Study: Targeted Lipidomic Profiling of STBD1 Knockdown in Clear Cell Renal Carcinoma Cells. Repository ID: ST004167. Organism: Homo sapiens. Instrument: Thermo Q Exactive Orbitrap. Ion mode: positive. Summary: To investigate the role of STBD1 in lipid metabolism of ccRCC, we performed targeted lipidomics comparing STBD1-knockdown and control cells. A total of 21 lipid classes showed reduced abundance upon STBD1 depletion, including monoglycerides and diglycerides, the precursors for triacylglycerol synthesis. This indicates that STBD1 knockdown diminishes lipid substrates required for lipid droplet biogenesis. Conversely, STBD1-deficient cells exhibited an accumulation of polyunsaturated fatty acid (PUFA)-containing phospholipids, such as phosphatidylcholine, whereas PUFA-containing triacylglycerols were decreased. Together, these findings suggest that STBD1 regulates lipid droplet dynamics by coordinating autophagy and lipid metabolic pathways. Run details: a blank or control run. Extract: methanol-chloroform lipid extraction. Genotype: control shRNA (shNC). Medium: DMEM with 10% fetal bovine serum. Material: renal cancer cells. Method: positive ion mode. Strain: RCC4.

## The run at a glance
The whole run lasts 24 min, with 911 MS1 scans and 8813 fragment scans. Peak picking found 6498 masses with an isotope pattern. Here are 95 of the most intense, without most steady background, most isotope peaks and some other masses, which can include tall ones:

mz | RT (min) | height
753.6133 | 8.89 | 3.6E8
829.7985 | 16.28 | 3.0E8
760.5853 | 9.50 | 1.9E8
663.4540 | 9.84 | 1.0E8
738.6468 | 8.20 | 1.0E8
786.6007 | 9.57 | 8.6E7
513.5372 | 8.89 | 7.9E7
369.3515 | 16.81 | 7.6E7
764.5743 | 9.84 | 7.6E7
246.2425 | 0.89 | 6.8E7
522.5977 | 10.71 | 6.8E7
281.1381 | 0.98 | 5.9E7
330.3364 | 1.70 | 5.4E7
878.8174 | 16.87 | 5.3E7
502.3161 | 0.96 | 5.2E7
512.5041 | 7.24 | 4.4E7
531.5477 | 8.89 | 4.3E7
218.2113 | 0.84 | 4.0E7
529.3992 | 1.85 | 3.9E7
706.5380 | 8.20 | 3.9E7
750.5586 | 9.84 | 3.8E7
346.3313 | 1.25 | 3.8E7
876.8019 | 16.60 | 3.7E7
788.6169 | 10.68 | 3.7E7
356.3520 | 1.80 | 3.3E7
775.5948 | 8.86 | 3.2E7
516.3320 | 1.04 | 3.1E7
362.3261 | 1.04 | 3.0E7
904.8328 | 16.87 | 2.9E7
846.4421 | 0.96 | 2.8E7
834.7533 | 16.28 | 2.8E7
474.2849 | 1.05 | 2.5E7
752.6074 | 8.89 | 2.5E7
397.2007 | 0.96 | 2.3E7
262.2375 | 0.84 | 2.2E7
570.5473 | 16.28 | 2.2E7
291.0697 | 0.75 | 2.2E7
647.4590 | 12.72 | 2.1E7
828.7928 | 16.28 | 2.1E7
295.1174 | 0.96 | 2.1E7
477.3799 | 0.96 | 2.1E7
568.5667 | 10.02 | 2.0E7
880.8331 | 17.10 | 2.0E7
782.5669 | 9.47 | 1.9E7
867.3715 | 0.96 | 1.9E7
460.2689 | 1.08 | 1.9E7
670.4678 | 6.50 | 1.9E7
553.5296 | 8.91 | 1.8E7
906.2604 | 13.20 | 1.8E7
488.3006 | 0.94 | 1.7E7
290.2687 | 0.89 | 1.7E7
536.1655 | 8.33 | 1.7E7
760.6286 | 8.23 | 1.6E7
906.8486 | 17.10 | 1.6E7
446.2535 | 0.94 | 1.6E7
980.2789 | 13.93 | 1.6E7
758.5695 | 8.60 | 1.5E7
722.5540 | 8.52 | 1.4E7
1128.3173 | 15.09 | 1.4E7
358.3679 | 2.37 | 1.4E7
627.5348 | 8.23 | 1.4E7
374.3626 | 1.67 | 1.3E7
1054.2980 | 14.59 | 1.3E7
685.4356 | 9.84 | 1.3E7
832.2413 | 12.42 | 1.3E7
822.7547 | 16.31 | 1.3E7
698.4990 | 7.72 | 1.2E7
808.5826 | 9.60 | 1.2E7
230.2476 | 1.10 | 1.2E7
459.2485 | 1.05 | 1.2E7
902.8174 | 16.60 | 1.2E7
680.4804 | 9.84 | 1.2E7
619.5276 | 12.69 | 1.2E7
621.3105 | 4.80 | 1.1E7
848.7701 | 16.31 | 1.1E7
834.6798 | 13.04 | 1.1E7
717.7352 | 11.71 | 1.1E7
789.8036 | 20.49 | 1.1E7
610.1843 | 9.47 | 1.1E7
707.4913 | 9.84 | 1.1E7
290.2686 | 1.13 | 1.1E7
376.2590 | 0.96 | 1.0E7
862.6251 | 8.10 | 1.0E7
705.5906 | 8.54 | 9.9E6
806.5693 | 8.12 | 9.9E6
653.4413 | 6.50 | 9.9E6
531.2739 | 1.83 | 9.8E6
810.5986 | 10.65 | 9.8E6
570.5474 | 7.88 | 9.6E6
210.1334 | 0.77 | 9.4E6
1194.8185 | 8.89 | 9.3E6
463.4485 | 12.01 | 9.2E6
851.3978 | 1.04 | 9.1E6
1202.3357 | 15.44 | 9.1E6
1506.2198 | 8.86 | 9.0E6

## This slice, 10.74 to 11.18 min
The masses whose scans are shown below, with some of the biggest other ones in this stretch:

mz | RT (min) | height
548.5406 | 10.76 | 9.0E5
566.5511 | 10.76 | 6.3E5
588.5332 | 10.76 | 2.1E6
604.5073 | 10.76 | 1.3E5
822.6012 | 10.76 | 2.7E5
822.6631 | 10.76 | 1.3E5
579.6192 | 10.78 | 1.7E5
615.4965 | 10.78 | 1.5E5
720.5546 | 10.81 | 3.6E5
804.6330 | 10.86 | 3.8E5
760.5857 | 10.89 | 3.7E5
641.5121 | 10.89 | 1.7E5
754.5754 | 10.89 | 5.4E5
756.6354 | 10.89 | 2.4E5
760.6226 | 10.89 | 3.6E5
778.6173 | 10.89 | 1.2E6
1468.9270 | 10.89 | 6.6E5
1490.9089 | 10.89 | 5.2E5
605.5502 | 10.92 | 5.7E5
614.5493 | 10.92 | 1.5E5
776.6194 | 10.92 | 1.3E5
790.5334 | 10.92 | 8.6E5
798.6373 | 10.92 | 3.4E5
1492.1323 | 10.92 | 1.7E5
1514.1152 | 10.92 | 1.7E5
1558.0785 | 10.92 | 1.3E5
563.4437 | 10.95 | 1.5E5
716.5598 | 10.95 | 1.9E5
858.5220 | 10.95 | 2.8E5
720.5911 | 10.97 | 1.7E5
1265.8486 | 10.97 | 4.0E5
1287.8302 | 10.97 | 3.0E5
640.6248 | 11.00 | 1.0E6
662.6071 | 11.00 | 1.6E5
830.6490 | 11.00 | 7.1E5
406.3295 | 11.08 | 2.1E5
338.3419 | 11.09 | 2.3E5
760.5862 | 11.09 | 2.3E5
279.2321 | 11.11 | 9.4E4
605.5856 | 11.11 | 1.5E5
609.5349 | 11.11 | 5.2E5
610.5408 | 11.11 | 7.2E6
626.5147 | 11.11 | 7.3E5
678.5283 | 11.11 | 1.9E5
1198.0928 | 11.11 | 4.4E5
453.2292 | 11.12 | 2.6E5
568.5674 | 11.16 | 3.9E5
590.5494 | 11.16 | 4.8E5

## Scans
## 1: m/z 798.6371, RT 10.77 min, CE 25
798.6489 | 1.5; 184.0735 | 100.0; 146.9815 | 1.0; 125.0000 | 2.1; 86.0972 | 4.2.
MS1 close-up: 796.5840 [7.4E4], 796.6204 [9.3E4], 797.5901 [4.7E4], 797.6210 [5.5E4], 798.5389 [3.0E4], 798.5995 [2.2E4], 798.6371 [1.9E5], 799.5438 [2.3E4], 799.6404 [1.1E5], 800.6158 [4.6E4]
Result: Ion C46H89NO7P+, likely [M+H]+ of C46H88NO7P; structure open.
Assigned peaks:
- m/z 86.0972 C5H12N+
- m/z 184.0735 C5H15NO4P+
- m/z 798.6489 precursor

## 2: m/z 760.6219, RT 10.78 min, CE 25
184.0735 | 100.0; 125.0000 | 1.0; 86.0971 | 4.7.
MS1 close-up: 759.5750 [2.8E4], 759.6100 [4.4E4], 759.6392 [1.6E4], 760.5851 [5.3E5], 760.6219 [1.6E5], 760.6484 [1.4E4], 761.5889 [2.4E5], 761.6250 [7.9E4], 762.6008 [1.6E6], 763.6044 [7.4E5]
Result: Lipid PC O-35:1 (C43H86NO7P, [M+H]+); chains and positions are not fixed.
Assigned peaks:
- m/z 86.0971 C5H12N+
- m/z 184.0735 C5H15NO4P+

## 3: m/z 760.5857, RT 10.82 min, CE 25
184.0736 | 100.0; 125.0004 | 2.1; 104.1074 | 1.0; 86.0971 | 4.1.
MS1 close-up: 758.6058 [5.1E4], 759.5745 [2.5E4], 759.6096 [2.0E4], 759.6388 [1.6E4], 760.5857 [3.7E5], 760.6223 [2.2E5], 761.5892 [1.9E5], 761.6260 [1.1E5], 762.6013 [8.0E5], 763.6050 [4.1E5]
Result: Ion C42H83NO8P+, likely [M+H]+ of C42H82NO8P; structure open.
Assigned peaks:
- m/z 86.0971 C5H12N+
- m/z 184.0736 C5H15NO4P+

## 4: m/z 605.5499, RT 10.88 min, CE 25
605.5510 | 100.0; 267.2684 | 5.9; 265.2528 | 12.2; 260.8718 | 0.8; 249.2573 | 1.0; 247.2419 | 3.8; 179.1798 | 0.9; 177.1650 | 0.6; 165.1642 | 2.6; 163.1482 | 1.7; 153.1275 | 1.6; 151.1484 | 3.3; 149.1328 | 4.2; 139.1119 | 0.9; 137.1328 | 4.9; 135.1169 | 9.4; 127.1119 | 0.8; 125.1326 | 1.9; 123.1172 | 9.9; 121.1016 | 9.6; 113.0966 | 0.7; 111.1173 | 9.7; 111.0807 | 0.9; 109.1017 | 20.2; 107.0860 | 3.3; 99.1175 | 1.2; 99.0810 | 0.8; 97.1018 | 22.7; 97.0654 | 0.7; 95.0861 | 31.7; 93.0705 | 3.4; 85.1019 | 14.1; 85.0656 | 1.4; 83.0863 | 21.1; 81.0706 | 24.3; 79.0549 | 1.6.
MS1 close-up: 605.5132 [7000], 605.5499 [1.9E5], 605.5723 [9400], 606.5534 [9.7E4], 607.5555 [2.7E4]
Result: The ion is C39H73O4+. Class: Glycerolipids.
Assigned peaks:
- m/z 79.0549 C6H7+
- m/z 81.0706 C6H9+
- m/z 83.0863 C6H11+
- m/z 85.0656 C5H9O+
- m/z 85.1019 C6H13+
- m/z 93.0705 C7H9+
- m/z 95.0861 C7H11+
- m/z 97.1018 C7H13+
- m/z 107.0860 C8H11+
- m/z 109.1017 C8H13+
- m/z 111.1173 C8H15+
- m/z 121.1016 C9H13+
- m/z 123.1172 C9H15+
- m/z 125.1326 C9H17+
- m/z 135.1169 C10H15+
- m/z 137.1328 C10H17+
- m/z 149.1328 C11H17+
- m/z 151.1484 C11H19+
- m/z 153.1275 C10H17O+
- m/z 163.1482 C12H19+
- m/z 165.1642 C12H21+
- m/z 605.5510 precursor

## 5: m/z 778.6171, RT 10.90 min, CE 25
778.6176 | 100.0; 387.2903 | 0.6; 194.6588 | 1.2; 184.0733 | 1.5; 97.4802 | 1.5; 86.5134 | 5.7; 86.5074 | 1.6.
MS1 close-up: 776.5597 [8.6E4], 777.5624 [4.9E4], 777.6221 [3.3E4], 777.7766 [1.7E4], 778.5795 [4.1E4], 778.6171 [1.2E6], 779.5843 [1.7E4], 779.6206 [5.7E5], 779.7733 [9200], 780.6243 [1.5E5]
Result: The ion is C44H85NNaO8+. This ion alone may not settle the call.

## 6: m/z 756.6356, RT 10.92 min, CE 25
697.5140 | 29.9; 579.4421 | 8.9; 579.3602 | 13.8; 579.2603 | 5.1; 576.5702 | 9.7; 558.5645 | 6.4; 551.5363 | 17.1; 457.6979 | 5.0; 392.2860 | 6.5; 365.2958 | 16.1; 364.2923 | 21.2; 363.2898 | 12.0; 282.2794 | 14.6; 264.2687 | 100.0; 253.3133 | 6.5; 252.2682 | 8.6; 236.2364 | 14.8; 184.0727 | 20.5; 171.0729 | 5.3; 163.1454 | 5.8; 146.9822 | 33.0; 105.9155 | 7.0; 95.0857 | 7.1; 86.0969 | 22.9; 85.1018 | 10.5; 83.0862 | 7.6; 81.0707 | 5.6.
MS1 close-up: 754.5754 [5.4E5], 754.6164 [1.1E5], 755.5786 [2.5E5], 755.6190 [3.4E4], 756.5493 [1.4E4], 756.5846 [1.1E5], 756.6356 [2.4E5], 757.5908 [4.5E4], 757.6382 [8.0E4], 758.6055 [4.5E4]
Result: Fragments are those of a hexosylceramide. Mass fits HexCer 18:1;O2/20:0, C44H85NO8, as [M+H]+. Double-bond positions are not determined.
Assigned peaks:
- m/z 81.0707 C6H9+
- m/z 83.0862 C6H11+
- m/z 85.1018 C6H13+
- m/z 95.0857 C7H11+
- m/z 558.5645 C38H72NO+

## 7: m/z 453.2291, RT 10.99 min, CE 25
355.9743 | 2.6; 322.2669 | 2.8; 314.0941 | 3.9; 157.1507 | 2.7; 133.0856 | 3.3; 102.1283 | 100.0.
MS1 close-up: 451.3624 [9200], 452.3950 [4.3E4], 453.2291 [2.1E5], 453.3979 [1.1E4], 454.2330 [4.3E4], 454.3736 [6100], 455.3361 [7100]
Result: By mass alone: 102.1283 C6H16N+. Candidate ion formulas, none certain: C28H29N4O2+, score 0.35. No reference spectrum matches.

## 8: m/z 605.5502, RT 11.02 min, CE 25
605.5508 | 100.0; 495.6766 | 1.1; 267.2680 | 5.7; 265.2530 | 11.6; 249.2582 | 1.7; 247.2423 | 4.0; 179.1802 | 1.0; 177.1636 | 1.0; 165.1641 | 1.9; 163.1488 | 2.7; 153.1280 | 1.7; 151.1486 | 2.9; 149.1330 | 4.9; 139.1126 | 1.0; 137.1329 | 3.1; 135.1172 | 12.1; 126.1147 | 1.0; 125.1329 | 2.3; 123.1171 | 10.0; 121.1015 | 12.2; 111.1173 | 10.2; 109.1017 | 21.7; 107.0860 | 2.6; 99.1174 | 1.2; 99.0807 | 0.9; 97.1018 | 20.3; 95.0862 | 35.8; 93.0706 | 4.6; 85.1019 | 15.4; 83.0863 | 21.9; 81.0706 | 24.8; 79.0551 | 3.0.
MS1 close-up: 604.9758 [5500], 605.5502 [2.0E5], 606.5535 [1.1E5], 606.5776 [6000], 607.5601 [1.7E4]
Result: The ion is C39H73O4+. Class: Glycerolipids.
Assigned peaks:
- m/z 79.0551 C6H7+
- m/z 81.0706 C6H9+
- m/z 83.0863 C6H11+
- m/z 85.1019 C6H13+
- m/z 93.0706 C7H9+
- m/z 95.0862 C7H11+
- m/z 97.1018 C7H13+
- m/z 107.0860 C8H11+
- m/z 109.1017 C8H13+
- m/z 111.1173 C8H15+
- m/z 121.1015 C9H13+
- m/z 123.1171 C9H15+
- m/z 125.1329 C9H17+
- m/z 135.1172 C10H15+
- m/z 137.1329 C10H17+
- m/z 149.1330 C11H17+
- m/z 151.1486 C11H19+
- m/z 153.1280 C10H17O+
- m/z 163.1488 C12H19+
- m/z 165.1641 C12H21+
- m/z 249.2582 C18H33+
- m/z 605.5508 precursor

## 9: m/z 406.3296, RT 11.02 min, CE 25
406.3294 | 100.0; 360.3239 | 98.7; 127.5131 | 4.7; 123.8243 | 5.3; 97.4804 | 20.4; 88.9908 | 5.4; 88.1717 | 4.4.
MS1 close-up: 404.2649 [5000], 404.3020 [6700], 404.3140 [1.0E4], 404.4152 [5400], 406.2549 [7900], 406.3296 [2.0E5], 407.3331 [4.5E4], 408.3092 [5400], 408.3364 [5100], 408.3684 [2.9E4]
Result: Tentative composition C23H45NNaO3+. A better scan would help confirm this.

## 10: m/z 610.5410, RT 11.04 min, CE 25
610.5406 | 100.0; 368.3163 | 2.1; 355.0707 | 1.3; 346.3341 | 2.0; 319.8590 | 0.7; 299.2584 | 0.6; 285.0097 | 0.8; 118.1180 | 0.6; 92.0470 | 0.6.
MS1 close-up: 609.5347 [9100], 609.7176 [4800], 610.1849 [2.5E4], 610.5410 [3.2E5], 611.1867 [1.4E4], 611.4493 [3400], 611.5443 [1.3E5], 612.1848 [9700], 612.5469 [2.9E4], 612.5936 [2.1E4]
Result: Reads as siloxane background ion. A better scan would help confirm this.

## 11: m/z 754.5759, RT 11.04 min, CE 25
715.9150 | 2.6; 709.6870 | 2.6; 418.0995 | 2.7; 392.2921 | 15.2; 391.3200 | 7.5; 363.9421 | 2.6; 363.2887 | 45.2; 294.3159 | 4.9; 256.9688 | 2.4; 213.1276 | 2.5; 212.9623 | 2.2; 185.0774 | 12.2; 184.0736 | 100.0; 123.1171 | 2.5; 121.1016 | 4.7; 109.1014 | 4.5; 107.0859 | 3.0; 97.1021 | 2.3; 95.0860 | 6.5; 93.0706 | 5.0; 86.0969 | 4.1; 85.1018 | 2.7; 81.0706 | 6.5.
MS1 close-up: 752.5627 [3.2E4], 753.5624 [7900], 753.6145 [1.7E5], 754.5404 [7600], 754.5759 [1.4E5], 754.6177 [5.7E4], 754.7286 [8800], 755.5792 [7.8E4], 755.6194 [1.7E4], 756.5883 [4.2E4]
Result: The ion is C43H81NO7P+.
Assigned peaks:
- m/z 81.0706 C6H9+
- m/z 86.0969 C5H12N+
- m/z 93.0706 C7H9+
- m/z 95.0860 C7H11+
- m/z 109.1014 C8H13+
- m/z 121.1016 C9H13+
- m/z 184.0736 C5H15NO4P+

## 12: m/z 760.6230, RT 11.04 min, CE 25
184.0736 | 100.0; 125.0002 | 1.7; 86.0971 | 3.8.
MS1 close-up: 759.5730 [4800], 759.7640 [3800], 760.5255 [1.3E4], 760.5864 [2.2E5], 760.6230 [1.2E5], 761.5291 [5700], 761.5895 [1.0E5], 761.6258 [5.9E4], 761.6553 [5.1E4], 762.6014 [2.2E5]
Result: Lipid PC O-35:1 (C43H86NO7P, [M+H]+); chains and positions are not fixed.
Assigned peaks:
- m/z 184.0736 C5H15NO4P+

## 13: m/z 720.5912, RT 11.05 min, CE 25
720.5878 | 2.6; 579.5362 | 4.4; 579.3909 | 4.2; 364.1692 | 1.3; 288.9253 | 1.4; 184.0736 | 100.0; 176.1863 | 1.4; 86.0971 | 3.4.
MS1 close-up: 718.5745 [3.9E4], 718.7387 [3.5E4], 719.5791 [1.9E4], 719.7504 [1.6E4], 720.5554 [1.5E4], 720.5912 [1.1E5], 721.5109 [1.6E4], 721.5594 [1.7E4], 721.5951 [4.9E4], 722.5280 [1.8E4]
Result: Lipid: PC O-32:0 (C40H82NO7P, [M+H]+).
Assigned peaks:
- m/z 184.0736 C5H15NO4P+
- m/z 579.5362 C37H71O4+
- m/z 720.5878 precursor

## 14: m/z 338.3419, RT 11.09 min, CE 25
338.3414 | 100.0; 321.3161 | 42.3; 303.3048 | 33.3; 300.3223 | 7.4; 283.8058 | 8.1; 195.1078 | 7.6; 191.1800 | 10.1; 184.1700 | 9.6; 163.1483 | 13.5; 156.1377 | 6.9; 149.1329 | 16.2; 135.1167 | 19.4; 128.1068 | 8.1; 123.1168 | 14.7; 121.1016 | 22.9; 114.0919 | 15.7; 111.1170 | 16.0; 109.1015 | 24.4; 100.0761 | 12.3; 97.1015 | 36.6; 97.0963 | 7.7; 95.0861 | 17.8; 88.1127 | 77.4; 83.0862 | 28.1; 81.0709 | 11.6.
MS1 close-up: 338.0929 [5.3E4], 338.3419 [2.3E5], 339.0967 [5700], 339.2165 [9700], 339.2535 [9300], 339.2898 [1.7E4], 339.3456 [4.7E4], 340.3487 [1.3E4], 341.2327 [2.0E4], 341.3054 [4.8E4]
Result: Mass differences fit NH3 to 321.3161. Candidate ion formulas, none certain: C22H44NO+, score 0.93. If right, neutral C22H43NO, [M+H]+. Under C22H44NO+: assigned product ions: 321.3161 C22H41O+, 184.1700 C11H22NO+, 163.1483 C12H19+, 149.1329 C11H17+, 135.1167 C10H15+, 128.1068 C7H14NO+, 123.1168 C9H15+, 121.1016 C9H13+, 114.0919 C6H12NO+, 111.1170 C8H15+, 109.1015 C8H13+, 100.0761 C5H10NO+, 97.1015 C7H13+, 95.0861 C7H11+, 88.1127 C5H14N+, 83.0862 C6H11+, 81.0709 C6H9+. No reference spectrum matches.

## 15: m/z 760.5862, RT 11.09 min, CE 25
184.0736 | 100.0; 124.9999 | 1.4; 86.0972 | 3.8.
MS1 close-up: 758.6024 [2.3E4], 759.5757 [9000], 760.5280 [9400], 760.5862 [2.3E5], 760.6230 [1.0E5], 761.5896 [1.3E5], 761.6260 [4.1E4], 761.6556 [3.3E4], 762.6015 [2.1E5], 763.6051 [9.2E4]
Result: Ion C42H83NO8P+, likely [M+H]+ of C42H82NO8P; structure open.
Assigned peaks:
- m/z 184.0736 C5H15NO4P+

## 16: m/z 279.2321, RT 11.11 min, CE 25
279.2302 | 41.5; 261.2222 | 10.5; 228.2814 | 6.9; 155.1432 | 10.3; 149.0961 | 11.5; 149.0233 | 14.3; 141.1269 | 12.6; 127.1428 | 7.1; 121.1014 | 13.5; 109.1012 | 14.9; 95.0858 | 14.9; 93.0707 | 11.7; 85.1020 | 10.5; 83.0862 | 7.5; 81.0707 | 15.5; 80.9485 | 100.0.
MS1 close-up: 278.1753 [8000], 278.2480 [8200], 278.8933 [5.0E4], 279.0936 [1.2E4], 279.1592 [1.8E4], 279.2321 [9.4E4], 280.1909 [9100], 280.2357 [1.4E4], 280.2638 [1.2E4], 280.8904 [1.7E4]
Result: The ion is C18H31O2+. The spectrum may be mixed.

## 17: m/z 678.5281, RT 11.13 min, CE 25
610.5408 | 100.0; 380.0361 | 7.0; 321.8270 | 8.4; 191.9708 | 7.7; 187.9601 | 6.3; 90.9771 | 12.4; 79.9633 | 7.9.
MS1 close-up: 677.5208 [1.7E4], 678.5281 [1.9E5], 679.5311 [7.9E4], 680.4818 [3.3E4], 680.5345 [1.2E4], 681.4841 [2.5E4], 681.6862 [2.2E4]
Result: Reads as inorganic or metal-containing ion.

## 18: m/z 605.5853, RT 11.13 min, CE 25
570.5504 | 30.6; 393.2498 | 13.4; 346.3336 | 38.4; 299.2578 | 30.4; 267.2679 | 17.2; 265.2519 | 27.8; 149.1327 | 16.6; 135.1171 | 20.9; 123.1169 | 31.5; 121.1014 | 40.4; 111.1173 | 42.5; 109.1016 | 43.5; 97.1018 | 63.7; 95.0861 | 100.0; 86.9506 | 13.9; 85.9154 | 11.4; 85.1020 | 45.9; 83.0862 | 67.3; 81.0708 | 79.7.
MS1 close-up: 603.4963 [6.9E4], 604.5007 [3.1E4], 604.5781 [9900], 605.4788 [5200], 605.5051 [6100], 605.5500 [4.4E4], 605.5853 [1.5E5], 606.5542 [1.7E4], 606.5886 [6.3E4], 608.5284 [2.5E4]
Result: Mass differences fit H2O + NH3 to 570.5504. By mass alone: 135.1171 C10H15+, 123.1169 C9H15+, 121.1014 C9H13+, 111.1173 C8H15+, 109.1016 C8H13+, 97.1018 C7H13+, 95.0861 C7H11+, 85.1020 C6H13+, 83.0862 C6H11+, 81.0708 C6H9+. Candidate ion formulas, none certain: C40H77O3+, score 0.41. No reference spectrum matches.

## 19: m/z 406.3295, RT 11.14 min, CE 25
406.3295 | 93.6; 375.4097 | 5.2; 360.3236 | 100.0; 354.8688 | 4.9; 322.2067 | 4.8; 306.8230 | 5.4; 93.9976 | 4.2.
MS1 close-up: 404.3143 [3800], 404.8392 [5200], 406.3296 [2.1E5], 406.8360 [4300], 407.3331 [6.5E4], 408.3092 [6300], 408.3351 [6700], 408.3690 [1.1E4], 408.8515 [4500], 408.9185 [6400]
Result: Tentative composition C23H45NNaO3+. A better scan would help confirm this.

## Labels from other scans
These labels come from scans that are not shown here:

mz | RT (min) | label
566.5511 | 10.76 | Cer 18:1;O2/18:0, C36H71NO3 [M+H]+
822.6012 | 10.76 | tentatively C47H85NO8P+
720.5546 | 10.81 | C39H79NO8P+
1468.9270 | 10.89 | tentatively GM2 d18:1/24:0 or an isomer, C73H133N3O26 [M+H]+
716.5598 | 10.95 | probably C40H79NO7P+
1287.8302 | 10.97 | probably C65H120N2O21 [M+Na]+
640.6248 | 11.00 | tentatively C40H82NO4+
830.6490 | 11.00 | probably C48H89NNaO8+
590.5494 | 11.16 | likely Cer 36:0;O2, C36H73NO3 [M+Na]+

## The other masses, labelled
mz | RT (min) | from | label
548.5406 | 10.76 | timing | probably [M+H-H2O]+ of the molecule that gives 566.5511 (Cer 18:1;O2/18:0)
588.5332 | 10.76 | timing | probably [M+Na]+ of the molecule that gives 566.5511 (Cer 18:1;O2/18:0)
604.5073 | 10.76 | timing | probably [M+K]+ of the molecule that gives 566.5511 (Cer 18:1;O2/18:0)
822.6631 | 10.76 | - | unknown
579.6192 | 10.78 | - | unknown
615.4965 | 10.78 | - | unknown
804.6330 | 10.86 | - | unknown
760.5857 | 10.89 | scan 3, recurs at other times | probably C42H82NO8P [M+H]+ (perhaps background, or a peak's tail)
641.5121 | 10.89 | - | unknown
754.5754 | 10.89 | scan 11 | C43H81NO7P+
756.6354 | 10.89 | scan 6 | HexCer 18:1;O2/20:0, C44H85NO8 [M+H]+
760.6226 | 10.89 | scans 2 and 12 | PC O-35:1, C43H86NO7P [M+H]+
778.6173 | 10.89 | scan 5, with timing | probably [M+Na]+ of the molecule that gives 756.6354 (HexCer 18:1;O2/20:0)
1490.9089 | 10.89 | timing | probably [M+Na]+ of the molecule that gives 1468.9270 (tentatively GM2 d18:1/24:0 or an isomer)
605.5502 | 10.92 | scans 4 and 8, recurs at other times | C39H73O4+ (perhaps background, or a peak's tail)
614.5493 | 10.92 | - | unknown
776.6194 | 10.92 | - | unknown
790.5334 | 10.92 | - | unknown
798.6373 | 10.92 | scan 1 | probably C46H88NO7P [M+H]+
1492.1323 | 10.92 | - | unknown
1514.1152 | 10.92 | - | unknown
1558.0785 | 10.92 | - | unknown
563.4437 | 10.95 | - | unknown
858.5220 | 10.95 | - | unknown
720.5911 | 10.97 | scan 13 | PC O-32:0, C40H82NO7P [M+H]+
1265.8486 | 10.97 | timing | probably [M+H]+ of the molecule that gives 1287.8302 (C65H120N2O21)
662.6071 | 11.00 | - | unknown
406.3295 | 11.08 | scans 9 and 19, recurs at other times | tentatively C23H45NNaO3+ (perhaps background, or a peak's tail)
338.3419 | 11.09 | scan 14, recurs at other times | unknown (perhaps background, or a peak's tail)
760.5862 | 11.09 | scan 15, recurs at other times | probably C42H82NO8P [M+H]+ (perhaps background, or a peak's tail)
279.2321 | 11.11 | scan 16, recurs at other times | probably C18H31O2+ (the spectrum may be mixed) (perhaps background, or a peak's tail)
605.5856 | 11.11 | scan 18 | unknown
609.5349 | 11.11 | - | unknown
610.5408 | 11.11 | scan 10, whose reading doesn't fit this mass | unknown
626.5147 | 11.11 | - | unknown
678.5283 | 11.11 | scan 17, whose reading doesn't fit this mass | unknown
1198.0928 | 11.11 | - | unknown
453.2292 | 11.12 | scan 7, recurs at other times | unknown (perhaps background, or a peak's tail)
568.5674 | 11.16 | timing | probably [M+H]+ of the molecule that gives 590.5494 (likely Cer 36:0;O2)

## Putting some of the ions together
- At 10.76 min, 4 masses probably come from one molecule, Cer 18:1;O2/18:0 (C36H71NO3): 566.5511 [M+H]+, 588.5332 [M+Na]+, 604.5073 [M+K]+ and 548.5406 [M+H-H2O]+.
- At 10.89 min, 2 masses probably come from one molecule, HexCer 18:1;O2/20:0 (C44H85NO8): 756.6354 [M+H]+ and 778.6173 [M+Na]+.
- At 10.89 min, 2 masses probably come from one molecule, tentatively GM2 d18:1/24:0 or an isomer (C73H133N3O26): 1468.9270 [M+H]+ and 1490.9089 [M+Na]+.
- At 10.97 min, 2 masses probably come from one molecule, C65H120N2O21: 1287.8302 [M+Na]+ and 1265.8486 [M+H]+.
- At 11.16 min, 2 masses probably come from one molecule, likely Cer 36:0;O2 (C36H73NO3): 590.5494 [M+Na]+ and 568.5674 [M+H]+.